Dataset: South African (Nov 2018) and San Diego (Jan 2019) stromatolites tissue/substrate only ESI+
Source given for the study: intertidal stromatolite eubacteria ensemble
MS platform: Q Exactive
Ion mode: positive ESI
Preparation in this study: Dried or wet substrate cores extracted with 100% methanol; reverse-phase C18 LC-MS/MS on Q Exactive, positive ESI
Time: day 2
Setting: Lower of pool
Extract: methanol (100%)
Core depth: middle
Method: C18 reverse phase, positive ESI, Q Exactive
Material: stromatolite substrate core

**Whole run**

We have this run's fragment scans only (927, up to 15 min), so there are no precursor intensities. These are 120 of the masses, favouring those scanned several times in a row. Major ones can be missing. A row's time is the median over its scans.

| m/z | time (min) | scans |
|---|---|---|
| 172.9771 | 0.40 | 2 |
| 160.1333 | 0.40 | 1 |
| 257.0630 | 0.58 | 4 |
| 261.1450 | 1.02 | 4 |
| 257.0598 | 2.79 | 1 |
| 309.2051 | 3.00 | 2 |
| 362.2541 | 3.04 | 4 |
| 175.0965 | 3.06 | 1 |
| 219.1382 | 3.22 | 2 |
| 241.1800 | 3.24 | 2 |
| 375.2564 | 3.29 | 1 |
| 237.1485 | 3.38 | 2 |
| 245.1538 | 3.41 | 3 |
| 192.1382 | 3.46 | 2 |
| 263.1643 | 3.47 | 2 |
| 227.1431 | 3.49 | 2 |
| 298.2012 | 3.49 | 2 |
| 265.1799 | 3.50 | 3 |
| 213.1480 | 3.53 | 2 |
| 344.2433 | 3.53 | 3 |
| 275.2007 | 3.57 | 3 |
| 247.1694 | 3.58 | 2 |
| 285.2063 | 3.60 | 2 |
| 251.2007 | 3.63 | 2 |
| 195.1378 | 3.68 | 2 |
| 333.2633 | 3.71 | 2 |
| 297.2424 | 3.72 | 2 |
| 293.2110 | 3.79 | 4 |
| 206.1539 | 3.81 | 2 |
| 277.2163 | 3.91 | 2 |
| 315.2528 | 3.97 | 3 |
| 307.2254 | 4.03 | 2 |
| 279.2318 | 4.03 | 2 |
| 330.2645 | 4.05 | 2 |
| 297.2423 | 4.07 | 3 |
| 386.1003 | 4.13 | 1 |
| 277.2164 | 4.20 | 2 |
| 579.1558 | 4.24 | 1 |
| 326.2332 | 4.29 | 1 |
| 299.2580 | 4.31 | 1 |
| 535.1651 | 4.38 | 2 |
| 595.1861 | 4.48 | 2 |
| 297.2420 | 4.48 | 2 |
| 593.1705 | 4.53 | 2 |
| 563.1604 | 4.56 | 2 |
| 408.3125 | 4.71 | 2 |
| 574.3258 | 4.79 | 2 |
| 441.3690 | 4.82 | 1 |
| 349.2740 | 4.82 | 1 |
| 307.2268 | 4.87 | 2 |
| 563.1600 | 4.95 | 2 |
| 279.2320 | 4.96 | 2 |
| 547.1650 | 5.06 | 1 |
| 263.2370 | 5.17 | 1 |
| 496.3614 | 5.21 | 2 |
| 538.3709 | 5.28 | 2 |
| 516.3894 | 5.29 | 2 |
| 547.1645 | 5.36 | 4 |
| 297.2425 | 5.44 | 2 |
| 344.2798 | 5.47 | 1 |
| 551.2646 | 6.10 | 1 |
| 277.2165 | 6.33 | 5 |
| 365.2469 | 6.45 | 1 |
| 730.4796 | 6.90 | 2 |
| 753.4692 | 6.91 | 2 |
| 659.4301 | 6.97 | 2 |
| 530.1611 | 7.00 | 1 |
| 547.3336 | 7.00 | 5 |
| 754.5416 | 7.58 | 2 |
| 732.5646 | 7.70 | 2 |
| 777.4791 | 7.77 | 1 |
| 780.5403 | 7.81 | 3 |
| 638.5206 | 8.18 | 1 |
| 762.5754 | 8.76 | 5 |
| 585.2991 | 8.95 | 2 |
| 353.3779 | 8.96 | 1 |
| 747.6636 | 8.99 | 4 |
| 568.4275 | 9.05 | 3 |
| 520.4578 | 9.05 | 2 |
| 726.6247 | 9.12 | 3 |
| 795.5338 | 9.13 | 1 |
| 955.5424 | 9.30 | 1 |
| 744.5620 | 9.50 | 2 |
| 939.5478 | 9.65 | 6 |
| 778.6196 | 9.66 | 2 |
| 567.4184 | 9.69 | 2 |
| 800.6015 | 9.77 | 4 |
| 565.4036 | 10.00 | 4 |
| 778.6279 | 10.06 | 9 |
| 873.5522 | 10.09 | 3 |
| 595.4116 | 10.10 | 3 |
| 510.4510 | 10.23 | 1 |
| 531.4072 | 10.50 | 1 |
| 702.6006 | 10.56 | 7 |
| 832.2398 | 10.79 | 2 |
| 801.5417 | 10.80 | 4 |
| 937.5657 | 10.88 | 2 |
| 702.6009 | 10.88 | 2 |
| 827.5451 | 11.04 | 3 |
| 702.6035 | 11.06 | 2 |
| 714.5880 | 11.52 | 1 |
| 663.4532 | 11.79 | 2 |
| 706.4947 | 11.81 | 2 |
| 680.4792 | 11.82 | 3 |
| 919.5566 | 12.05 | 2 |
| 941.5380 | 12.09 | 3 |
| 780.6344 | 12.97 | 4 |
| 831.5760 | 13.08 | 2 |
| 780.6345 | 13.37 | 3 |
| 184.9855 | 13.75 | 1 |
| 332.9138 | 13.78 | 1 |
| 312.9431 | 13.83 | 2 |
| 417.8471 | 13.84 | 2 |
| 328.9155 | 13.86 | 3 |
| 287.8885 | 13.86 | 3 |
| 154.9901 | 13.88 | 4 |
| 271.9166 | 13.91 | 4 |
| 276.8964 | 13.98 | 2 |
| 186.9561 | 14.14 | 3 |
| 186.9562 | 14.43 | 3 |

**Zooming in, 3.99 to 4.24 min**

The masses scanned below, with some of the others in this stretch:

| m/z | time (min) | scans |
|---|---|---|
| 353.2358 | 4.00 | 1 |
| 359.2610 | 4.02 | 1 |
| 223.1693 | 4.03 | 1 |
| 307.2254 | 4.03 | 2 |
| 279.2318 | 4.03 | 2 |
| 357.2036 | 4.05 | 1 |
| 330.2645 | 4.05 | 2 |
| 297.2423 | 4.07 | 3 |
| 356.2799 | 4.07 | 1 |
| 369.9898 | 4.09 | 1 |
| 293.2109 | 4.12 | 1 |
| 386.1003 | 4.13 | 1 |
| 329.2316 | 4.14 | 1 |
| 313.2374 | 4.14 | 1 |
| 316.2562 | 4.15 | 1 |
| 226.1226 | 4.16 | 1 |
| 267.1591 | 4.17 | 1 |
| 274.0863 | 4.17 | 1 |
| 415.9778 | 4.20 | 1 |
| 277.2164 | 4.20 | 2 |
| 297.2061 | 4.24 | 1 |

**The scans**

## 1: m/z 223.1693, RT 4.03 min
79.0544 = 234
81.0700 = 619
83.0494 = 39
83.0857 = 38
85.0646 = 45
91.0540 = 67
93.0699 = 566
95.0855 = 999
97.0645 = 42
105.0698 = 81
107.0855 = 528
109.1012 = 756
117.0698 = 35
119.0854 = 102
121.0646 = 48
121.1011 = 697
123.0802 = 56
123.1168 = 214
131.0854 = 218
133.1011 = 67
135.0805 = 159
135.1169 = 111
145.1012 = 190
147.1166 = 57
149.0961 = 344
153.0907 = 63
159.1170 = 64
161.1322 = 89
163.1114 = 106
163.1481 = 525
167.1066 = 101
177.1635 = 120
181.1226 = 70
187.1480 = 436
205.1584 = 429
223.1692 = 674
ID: Ion formula C14H23O2+; adduct and structure open. (p = 1.00).
Fragment ions: m/z 79.0544 C6H7+; m/z 81.0700 C6H9+; m/z 85.0646 C5H9O+; m/z 91.0540 C7H7+; m/z 93.0699 C7H9+; m/z 95.0855 C7H11+; m/z 97.0645 C6H9O+; m/z 105.0698 C8H9+; m/z 107.0855 C8H11+; m/z 109.1012 C8H13+; m/z 119.0854 C9H11+; m/z 121.0646 C8H9O+; m/z 123.0802 C8H11O+; m/z 123.1168 C9H15+; m/z 133.1011 C10H13+; m/z 135.0805 C9H11O+; m/z 135.1169 C10H15+; m/z 145.1012 C11H13+; m/z 147.1166 C11H15+; m/z 149.0961 C10H13O+; m/z 153.0907 C9H13O2+; m/z 159.1170 C12H15+; m/z 161.1322 C12H17+; m/z 163.1114 C11H15O+; m/z 163.1481 C12H19+; m/z 167.1066 C10H15O2+; m/z 177.1635 C13H21+; m/z 181.1226 C11H17O2+; m/z 187.1480 C14H19+; m/z 205.1584 C14H21O+; m/z 223.1692 precursor

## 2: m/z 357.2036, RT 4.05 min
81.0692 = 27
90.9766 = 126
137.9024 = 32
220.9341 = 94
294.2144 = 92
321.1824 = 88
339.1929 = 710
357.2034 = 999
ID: Best ion formula, uncertain: C20H30NaO4+. (p = 0.58).
Fragment ions: m/z 339.1929 C20H28NaO3+; m/z 357.2034 precursor

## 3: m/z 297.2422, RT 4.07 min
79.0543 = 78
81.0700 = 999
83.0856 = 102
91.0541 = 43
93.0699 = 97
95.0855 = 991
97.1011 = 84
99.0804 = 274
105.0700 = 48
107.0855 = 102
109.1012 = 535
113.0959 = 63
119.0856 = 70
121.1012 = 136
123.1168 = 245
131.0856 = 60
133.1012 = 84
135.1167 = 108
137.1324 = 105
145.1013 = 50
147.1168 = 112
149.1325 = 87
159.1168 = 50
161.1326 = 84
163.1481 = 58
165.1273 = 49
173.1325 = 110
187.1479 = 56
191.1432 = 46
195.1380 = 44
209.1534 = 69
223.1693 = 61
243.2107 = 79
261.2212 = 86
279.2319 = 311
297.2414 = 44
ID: Ion formula C18H33O3+; adduct and structure open. (p = 1.00).
Fragment ions: m/z 79.0543 C6H7+; m/z 81.0700 C6H9+; m/z 83.0856 C6H11+; m/z 91.0541 C7H7+; m/z 93.0699 C7H9+; m/z 95.0855 C7H11+; m/z 97.1011 C7H13+; m/z 99.0804 C6H11O+; m/z 105.0700 C8H9+; m/z 107.0855 C8H11+; m/z 109.1012 C8H13+; m/z 113.0959 C7H13O+; m/z 119.0856 C9H11+; m/z 123.1168 C9H15+; m/z 131.0856 C10H11+; m/z 133.1012 C10H13+; m/z 135.1167 C10H15+; m/z 137.1324 C10H17+; m/z 145.1013 C11H13+; m/z 147.1168 C11H15+; m/z 149.1325 C11H17+; m/z 159.1168 C12H15+; m/z 161.1326 C12H17+; m/z 163.1481 C12H19+; m/z 165.1273 C11H17O+; m/z 195.1380 C12H19O2+; m/z 209.1534 C13H21O2+; m/z 223.1693 C14H23O2+; m/z 243.2107 C18H27+; m/z 261.2212 C18H29O+; m/z 279.2319 C18H31O2+; m/z 297.2414 precursor

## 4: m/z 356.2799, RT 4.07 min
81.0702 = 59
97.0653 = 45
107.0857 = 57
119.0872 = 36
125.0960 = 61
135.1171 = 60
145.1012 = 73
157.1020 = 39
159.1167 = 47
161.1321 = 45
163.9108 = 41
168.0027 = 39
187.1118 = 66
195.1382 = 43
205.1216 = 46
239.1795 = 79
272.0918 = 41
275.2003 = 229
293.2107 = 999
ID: Best ion formula, uncertain: C20H38NO4+. (p = 0.80).
Fragment ions: m/z 81.0702 C6H9+; m/z 97.0653 C6H9O+; m/z 107.0857 C8H11+; m/z 125.0960 C8H13O+; m/z 135.1171 C10H15+; m/z 145.1012 C11H13+; m/z 159.1167 C12H15+; m/z 161.1321 C12H17+; m/z 187.1118 C13H15O+; m/z 195.1382 C12H19O2+; m/z 239.1795 C18H23+; m/z 275.2003 C18H27O2+; m/z 293.2107 C18H29O3+

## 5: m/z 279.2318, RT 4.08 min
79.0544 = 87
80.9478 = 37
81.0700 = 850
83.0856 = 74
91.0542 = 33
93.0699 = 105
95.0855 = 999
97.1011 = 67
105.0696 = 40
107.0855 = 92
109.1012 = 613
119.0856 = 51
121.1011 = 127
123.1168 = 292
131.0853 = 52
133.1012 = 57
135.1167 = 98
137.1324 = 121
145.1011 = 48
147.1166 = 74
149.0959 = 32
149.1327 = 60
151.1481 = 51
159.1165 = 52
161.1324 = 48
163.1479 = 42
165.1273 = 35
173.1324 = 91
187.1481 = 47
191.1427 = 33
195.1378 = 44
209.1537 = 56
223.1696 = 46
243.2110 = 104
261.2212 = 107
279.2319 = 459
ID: FA 18:3, C18H30O2, [M+H]+ (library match).
Fragment ions: m/z 79.0544 C6H7+; m/z 81.0700 C6H9+; m/z 83.0856 C6H11+; m/z 91.0542 C7H7+; m/z 93.0699 C7H9+; m/z 95.0855 C7H11+; m/z 97.1011 C7H13+; m/z 105.0696 C8H9+; m/z 107.0855 C8H11+; m/z 109.1012 C8H13+; m/z 119.0856 C9H11+; m/z 123.1168 C9H15+; m/z 131.0853 C10H11+; m/z 133.1012 C10H13+; m/z 135.1167 C10H15+; m/z 137.1324 C10H17+; m/z 145.1011 C11H13+; m/z 147.1166 C11H15+; m/z 149.0959 C10H13O+; m/z 149.1327 C11H17+; m/z 151.1481 C11H19+; m/z 161.1324 C12H17+; m/z 163.1479 C12H19+; m/z 191.1427 C13H19O+; m/z 195.1378 C12H19O2+; m/z 209.1537 C13H21O2+; m/z 223.1696 C14H23O2+; m/z 243.2110 C18H27+; m/z 261.2212 C18H29O+; m/z 279.2319 precursor

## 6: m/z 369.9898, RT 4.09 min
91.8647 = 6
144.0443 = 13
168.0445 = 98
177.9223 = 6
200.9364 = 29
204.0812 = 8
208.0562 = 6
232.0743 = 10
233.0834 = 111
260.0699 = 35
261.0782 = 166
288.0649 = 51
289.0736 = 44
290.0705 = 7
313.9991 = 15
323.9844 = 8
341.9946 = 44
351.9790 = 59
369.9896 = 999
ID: Losses from the precursor: H2O to 351.9790, CO to 341.9946. No formula scored well. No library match.

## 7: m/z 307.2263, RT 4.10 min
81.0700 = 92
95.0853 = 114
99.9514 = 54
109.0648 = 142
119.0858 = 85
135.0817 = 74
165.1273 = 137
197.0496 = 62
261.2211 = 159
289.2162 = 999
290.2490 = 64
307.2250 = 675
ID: Ion formula C19H31O3+; adduct and structure open. (p = 1.00).
Fragment ions: m/z 81.0700 C6H9+; m/z 95.0853 C7H11+; m/z 109.0648 C7H9O+; m/z 119.0858 C9H11+; m/z 165.1273 C11H17O+; m/z 261.2211 C18H29O+; m/z 289.2162 C19H29O2+; m/z 307.2250 precursor

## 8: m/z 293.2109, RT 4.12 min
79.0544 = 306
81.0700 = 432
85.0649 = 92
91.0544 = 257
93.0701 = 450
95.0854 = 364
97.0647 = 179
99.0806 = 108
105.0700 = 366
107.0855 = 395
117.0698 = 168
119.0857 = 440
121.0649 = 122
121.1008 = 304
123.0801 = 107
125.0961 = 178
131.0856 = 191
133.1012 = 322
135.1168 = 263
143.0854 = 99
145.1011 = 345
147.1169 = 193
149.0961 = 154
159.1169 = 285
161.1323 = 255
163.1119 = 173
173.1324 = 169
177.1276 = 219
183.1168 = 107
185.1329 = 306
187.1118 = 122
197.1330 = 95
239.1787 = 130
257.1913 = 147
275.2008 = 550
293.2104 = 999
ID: Ion formula C18H29O3+; adduct and structure open. (p = 1.00).
Fragment ions: m/z 79.0544 C6H7+; m/z 81.0700 C6H9+; m/z 85.0649 C5H9O+; m/z 91.0544 C7H7+; m/z 93.0701 C7H9+; m/z 95.0854 C7H11+; m/z 97.0647 C6H9O+; m/z 99.0806 C6H11O+; m/z 105.0700 C8H9+; m/z 107.0855 C8H11+; m/z 117.0698 C9H9+; m/z 119.0857 C9H11+; m/z 121.0649 C8H9O+; m/z 123.0801 C8H11O+; m/z 125.0961 C8H13O+; m/z 131.0856 C10H11+; m/z 133.1012 C10H13+; m/z 135.1168 C10H15+; m/z 143.0854 C11H11+; m/z 145.1011 C11H13+; m/z 147.1169 C11H15+; m/z 149.0961 C10H13O+; m/z 159.1169 C12H15+; m/z 161.1323 C12H17+; m/z 163.1119 C11H15O+; m/z 173.1324 C13H17+; m/z 177.1276 C12H17O+; m/z 197.1330 C15H17+; m/z 239.1787 C18H23+; m/z 275.2008 C18H27O2+; m/z 293.2104 precursor

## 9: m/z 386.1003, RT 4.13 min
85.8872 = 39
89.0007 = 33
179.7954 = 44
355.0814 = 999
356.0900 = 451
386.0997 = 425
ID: Losses from the precursor: CH2O to 356.0900. Formula candidates: C16H21NO8P+ 0.58; C17H21ClNO7+ 0.18. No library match.

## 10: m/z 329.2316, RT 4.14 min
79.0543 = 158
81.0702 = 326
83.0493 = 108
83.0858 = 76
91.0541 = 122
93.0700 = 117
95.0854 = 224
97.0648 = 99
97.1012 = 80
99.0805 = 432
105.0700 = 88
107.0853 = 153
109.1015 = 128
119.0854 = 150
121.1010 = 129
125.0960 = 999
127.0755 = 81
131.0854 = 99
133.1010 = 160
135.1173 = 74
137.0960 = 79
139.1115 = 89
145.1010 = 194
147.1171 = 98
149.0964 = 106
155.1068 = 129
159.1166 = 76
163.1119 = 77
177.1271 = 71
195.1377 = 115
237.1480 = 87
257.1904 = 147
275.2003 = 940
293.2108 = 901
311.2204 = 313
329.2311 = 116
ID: Ion formula C18H33O5+; adduct and structure open. (p = 1.00).
Fragment ions: m/z 79.0543 C6H7+; m/z 81.0702 C6H9+; m/z 83.0493 C5H7O+; m/z 83.0858 C6H11+; m/z 91.0541 C7H7+; m/z 93.0700 C7H9+; m/z 95.0854 C7H11+; m/z 97.0648 C6H9O+; m/z 97.1012 C7H13+; m/z 99.0805 C6H11O+; m/z 105.0700 C8H9+; m/z 107.0853 C8H11+; m/z 109.1015 C8H13+; m/z 119.0854 C9H11+; m/z 125.0960 C8H13O+; m/z 127.0755 C7H11O2+; m/z 131.0854 C10H11+; m/z 133.1010 C10H13+; m/z 135.1173 C10H15+; m/z 137.0960 C9H13O+; m/z 139.1115 C9H15O+; m/z 145.1010 C11H13+; m/z 147.1171 C11H15+; m/z 149.0964 C10H13O+; m/z 155.1068 C9H15O2+; m/z 159.1166 C12H15+; m/z 163.1119 C11H15O+; m/z 177.1271 C12H17O+; m/z 195.1377 C12H19O2+; m/z 257.1904 C18H25O+; m/z 275.2003 C18H27O2+; m/z 293.2108 C18H29O3+; m/z 329.2311 precursor

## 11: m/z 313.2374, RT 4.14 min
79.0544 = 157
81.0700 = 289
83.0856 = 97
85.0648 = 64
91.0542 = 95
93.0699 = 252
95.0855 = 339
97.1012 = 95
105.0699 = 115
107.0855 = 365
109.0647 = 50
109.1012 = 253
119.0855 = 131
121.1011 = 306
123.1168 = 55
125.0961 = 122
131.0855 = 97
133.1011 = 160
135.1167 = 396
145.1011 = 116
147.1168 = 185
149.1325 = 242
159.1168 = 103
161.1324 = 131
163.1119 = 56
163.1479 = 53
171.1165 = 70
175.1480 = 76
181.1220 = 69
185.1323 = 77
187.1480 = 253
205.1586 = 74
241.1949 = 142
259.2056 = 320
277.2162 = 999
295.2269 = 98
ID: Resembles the [M+H-H2O]+ spectrum of FA 18:2;O3 (m/z 311.2217); the precursor differs by +H2. (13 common, 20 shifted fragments) That gives C18H33O4+. Suggests two more hydrogens (a reduced form). Treat the relationship as a lead only.
Fragment ions: m/z 79.0544 C6H7+; m/z 81.0700 C6H9+; m/z 83.0856 C6H11+; m/z 85.0648 C5H9O+; m/z 91.0542 C7H7+; m/z 93.0699 C7H9+; m/z 95.0855 C7H11+; m/z 97.1012 C7H13+; m/z 105.0699 C8H9+; m/z 107.0855 C8H11+; m/z 109.0647 C7H9O+; m/z 109.1012 C8H13+; m/z 119.0855 C9H11+; m/z 123.1168 C9H15+; m/z 125.0961 C8H13O+; m/z 131.0855 C10H11+; m/z 133.1011 C10H13+; m/z 135.1167 C10H15+; m/z 145.1011 C11H13+; m/z 147.1168 C11H15+; m/z 149.1325 C11H17+; m/z 159.1168 C12H15+; m/z 161.1324 C12H17+; m/z 163.1119 C11H15O+; m/z 163.1479 C12H19+; m/z 171.1165 C13H15+; m/z 241.1949 C18H25+; m/z 259.2056 C18H27O+; m/z 277.2162 C18H29O2+; m/z 295.2269 C18H31O3+

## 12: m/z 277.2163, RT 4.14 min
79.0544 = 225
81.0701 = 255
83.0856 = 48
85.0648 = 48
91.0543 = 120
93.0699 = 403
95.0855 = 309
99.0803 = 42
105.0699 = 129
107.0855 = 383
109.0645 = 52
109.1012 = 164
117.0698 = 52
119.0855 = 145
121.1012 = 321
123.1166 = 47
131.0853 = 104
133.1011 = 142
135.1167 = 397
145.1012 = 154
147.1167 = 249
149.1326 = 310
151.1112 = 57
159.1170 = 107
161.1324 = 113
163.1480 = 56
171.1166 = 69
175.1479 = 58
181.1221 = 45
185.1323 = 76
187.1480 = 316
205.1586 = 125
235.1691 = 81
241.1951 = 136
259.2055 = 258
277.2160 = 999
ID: Ion formula C18H29O2+; adduct and structure open. (p = 1.00).
Fragment ions: m/z 79.0544 C6H7+; m/z 81.0701 C6H9+; m/z 83.0856 C6H11+; m/z 85.0648 C5H9O+; m/z 91.0543 C7H7+; m/z 93.0699 C7H9+; m/z 95.0855 C7H11+; m/z 99.0803 C6H11O+; m/z 105.0699 C8H9+; m/z 107.0855 C8H11+; m/z 109.0645 C7H9O+; m/z 109.1012 C8H13+; m/z 117.0698 C9H9+; m/z 119.0855 C9H11+; m/z 123.1166 C9H15+; m/z 131.0853 C10H11+; m/z 133.1011 C10H13+; m/z 135.1167 C10H15+; m/z 145.1012 C11H13+; m/z 147.1167 C11H15+; m/z 149.1326 C11H17+; m/z 151.1112 C10H15O+; m/z 159.1170 C12H15+; m/z 161.1324 C12H17+; m/z 163.1480 C12H19+; m/z 175.1479 C13H19+; m/z 181.1221 C11H17O2+; m/z 187.1480 C14H19+; m/z 205.1586 C14H21O+; m/z 235.1691 C15H23O2+; m/z 241.1951 C18H25+; m/z 259.2055 C18H27O+; m/z 277.2160 precursor

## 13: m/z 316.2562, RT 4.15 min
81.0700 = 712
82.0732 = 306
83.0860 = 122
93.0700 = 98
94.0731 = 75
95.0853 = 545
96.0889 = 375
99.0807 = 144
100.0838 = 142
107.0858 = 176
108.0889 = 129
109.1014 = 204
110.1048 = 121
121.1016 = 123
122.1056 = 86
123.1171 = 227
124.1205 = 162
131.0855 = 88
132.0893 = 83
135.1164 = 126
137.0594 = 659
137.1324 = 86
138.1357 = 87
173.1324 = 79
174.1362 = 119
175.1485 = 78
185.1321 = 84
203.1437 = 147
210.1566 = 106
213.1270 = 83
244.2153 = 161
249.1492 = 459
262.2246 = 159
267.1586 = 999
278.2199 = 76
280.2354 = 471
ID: Best ion formula, uncertain: C18H35O4+. The selected precursor is its M+1 isotope peak.

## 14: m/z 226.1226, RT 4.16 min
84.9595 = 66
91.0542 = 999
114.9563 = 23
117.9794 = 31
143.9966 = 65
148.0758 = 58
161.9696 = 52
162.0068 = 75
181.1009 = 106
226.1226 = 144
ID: Best ion formula, uncertain: C15H16NO+. This scan alone may not settle the call. (p = 0.80).
Fragment ions: m/z 91.0542 C7H7+; m/z 148.0758 C9H10NO+; m/z 181.1009 C14H13+; m/z 226.1226 precursor

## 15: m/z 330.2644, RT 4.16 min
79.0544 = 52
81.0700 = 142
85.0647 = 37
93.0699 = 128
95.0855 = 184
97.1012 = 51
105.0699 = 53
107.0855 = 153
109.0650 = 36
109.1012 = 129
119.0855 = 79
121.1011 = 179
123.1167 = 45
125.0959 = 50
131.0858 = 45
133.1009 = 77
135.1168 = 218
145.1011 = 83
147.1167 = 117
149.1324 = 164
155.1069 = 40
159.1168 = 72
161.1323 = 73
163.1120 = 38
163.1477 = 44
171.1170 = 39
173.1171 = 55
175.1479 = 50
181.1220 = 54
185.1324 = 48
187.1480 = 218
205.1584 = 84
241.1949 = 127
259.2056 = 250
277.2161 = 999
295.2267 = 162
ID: C18H36NO4+; most likely C18H32O4 as [M+NH4]+. No structure assigned. (p = 0.91). Likely class: Fatty Acyls.
Fragment ions: m/z 79.0544 C6H7+; m/z 81.0700 C6H9+; m/z 93.0699 C7H9+; m/z 95.0855 C7H11+; m/z 97.1012 C7H13+; m/z 105.0699 C8H9+; m/z 107.0855 C8H11+; m/z 109.1012 C8H13+; m/z 119.0855 C9H11+; m/z 123.1167 C9H15+; m/z 125.0959 C8H13O+; m/z 131.0858 C10H11+; m/z 133.1009 C10H13+; m/z 135.1168 C10H15+; m/z 145.1011 C11H13+; m/z 147.1167 C11H15+; m/z 149.1324 C11H17+; m/z 155.1069 C9H15O2+; m/z 159.1168 C12H15+; m/z 161.1323 C12H17+; m/z 163.1477 C12H19+; m/z 173.1171 C9H17O3+; m/z 175.1479 C13H19+; m/z 181.1220 C11H17O2+; m/z 241.1949 C18H25+; m/z 259.2056 C18H27O+; m/z 277.2161 C18H29O2+; m/z 295.2267 C18H31O3+

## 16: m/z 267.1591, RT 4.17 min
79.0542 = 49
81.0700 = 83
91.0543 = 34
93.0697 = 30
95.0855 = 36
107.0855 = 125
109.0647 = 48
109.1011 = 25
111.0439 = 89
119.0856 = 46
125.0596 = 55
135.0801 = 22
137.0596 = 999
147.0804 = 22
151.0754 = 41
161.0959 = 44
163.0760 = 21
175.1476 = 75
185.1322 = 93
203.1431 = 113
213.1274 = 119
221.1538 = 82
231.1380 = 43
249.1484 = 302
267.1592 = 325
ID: Ion formula C15H23O4+; adduct and structure open. (p = 1.00).
Fragment ions: m/z 79.0542 C6H7+; m/z 81.0700 C6H9+; m/z 107.0855 C8H11+; m/z 109.0647 C7H9O+; m/z 111.0439 C6H7O2+; m/z 119.0856 C9H11+; m/z 125.0596 C7H9O2+; m/z 137.0596 C8H9O2+; m/z 151.0754 C9H11O2+; m/z 161.0959 C11H13O+; m/z 175.1476 C13H19+; m/z 185.1322 C14H17+; m/z 203.1431 C14H19O+; m/z 213.1274 C15H17O+; m/z 221.1538 C14H21O2+; m/z 231.1380 C15H19O2+; m/z 249.1484 C15H21O3+; m/z 267.1592 precursor

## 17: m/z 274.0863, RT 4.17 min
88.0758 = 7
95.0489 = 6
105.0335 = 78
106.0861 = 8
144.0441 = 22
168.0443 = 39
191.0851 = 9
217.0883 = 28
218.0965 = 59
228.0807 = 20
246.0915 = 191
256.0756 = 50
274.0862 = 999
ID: C18H12NO2+; most likely C18H11NO2 as [M+H]+. No structure assigned. (p = 0.91).
Fragment ions: m/z 105.0335 C7H5O+; m/z 144.0441 C9H6NO+; m/z 168.0443 C11H6NO+; m/z 191.0851 C15H11+; m/z 217.0883 C16H11N+•; m/z 218.0965 C16H12N+; m/z 228.0807 C17H10N+; m/z 246.0915 C17H12NO+; m/z 256.0756 C18H10NO+; m/z 274.0862 precursor
Candidates for C18H11NO2 [M+H]+, with the chance of each: 2-(1H-indol-3-yl)naphthalene-1,4-dione, O=C1C=C(c2c[nH]c3ccccc23)C(=O)c2ccccc21, p=0.12; 1-phenyl-9H-carbazole-3,4-dione, O=C1C=C(c2ccccc2)c2[nH]c3ccccc3c2C1=O, p=0.06; Quinoline Yellow SS, O=C1c2ccccc2C(=O)C1c1ccc2ccccc2n1, p=0.05; O=C1C=C(c2ccccc2)C(=O)c2c1[nH]c1ccccc21 (in silico), p=0.05; not listed, p=0.72

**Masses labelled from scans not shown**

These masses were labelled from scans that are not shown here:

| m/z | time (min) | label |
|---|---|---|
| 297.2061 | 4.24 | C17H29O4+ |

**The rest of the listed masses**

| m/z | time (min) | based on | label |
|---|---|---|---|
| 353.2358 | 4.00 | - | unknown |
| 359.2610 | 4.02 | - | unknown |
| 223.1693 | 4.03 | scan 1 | C14H23O2+ |
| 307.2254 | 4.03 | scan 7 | C19H31O3+ |
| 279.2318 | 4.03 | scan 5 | putatively FA 18:3, C18H30O2 [M+H]+ |
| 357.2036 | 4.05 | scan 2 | tentatively C20H30NaO4+ |
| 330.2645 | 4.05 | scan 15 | probably C18H32O4 [M+NH4]+ |
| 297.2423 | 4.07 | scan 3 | C18H33O3+ |
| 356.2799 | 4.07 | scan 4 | tentatively C20H38NO4+ |
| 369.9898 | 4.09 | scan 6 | unknown |
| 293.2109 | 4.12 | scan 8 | C18H29O3+ |
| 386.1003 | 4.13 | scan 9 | unknown |
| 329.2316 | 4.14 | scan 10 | C18H33O5+ |
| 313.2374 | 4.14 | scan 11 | C18H33O4+ |
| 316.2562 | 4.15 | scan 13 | perhaps an isotope peak of C18H35O4+ |
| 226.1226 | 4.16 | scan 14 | tentatively C15H16NO+ |
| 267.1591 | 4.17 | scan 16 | C15H23O4+ |
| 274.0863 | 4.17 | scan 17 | probably C18H11NO2 [M+H]+ |
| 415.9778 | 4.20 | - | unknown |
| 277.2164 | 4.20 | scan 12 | C18H29O2+ |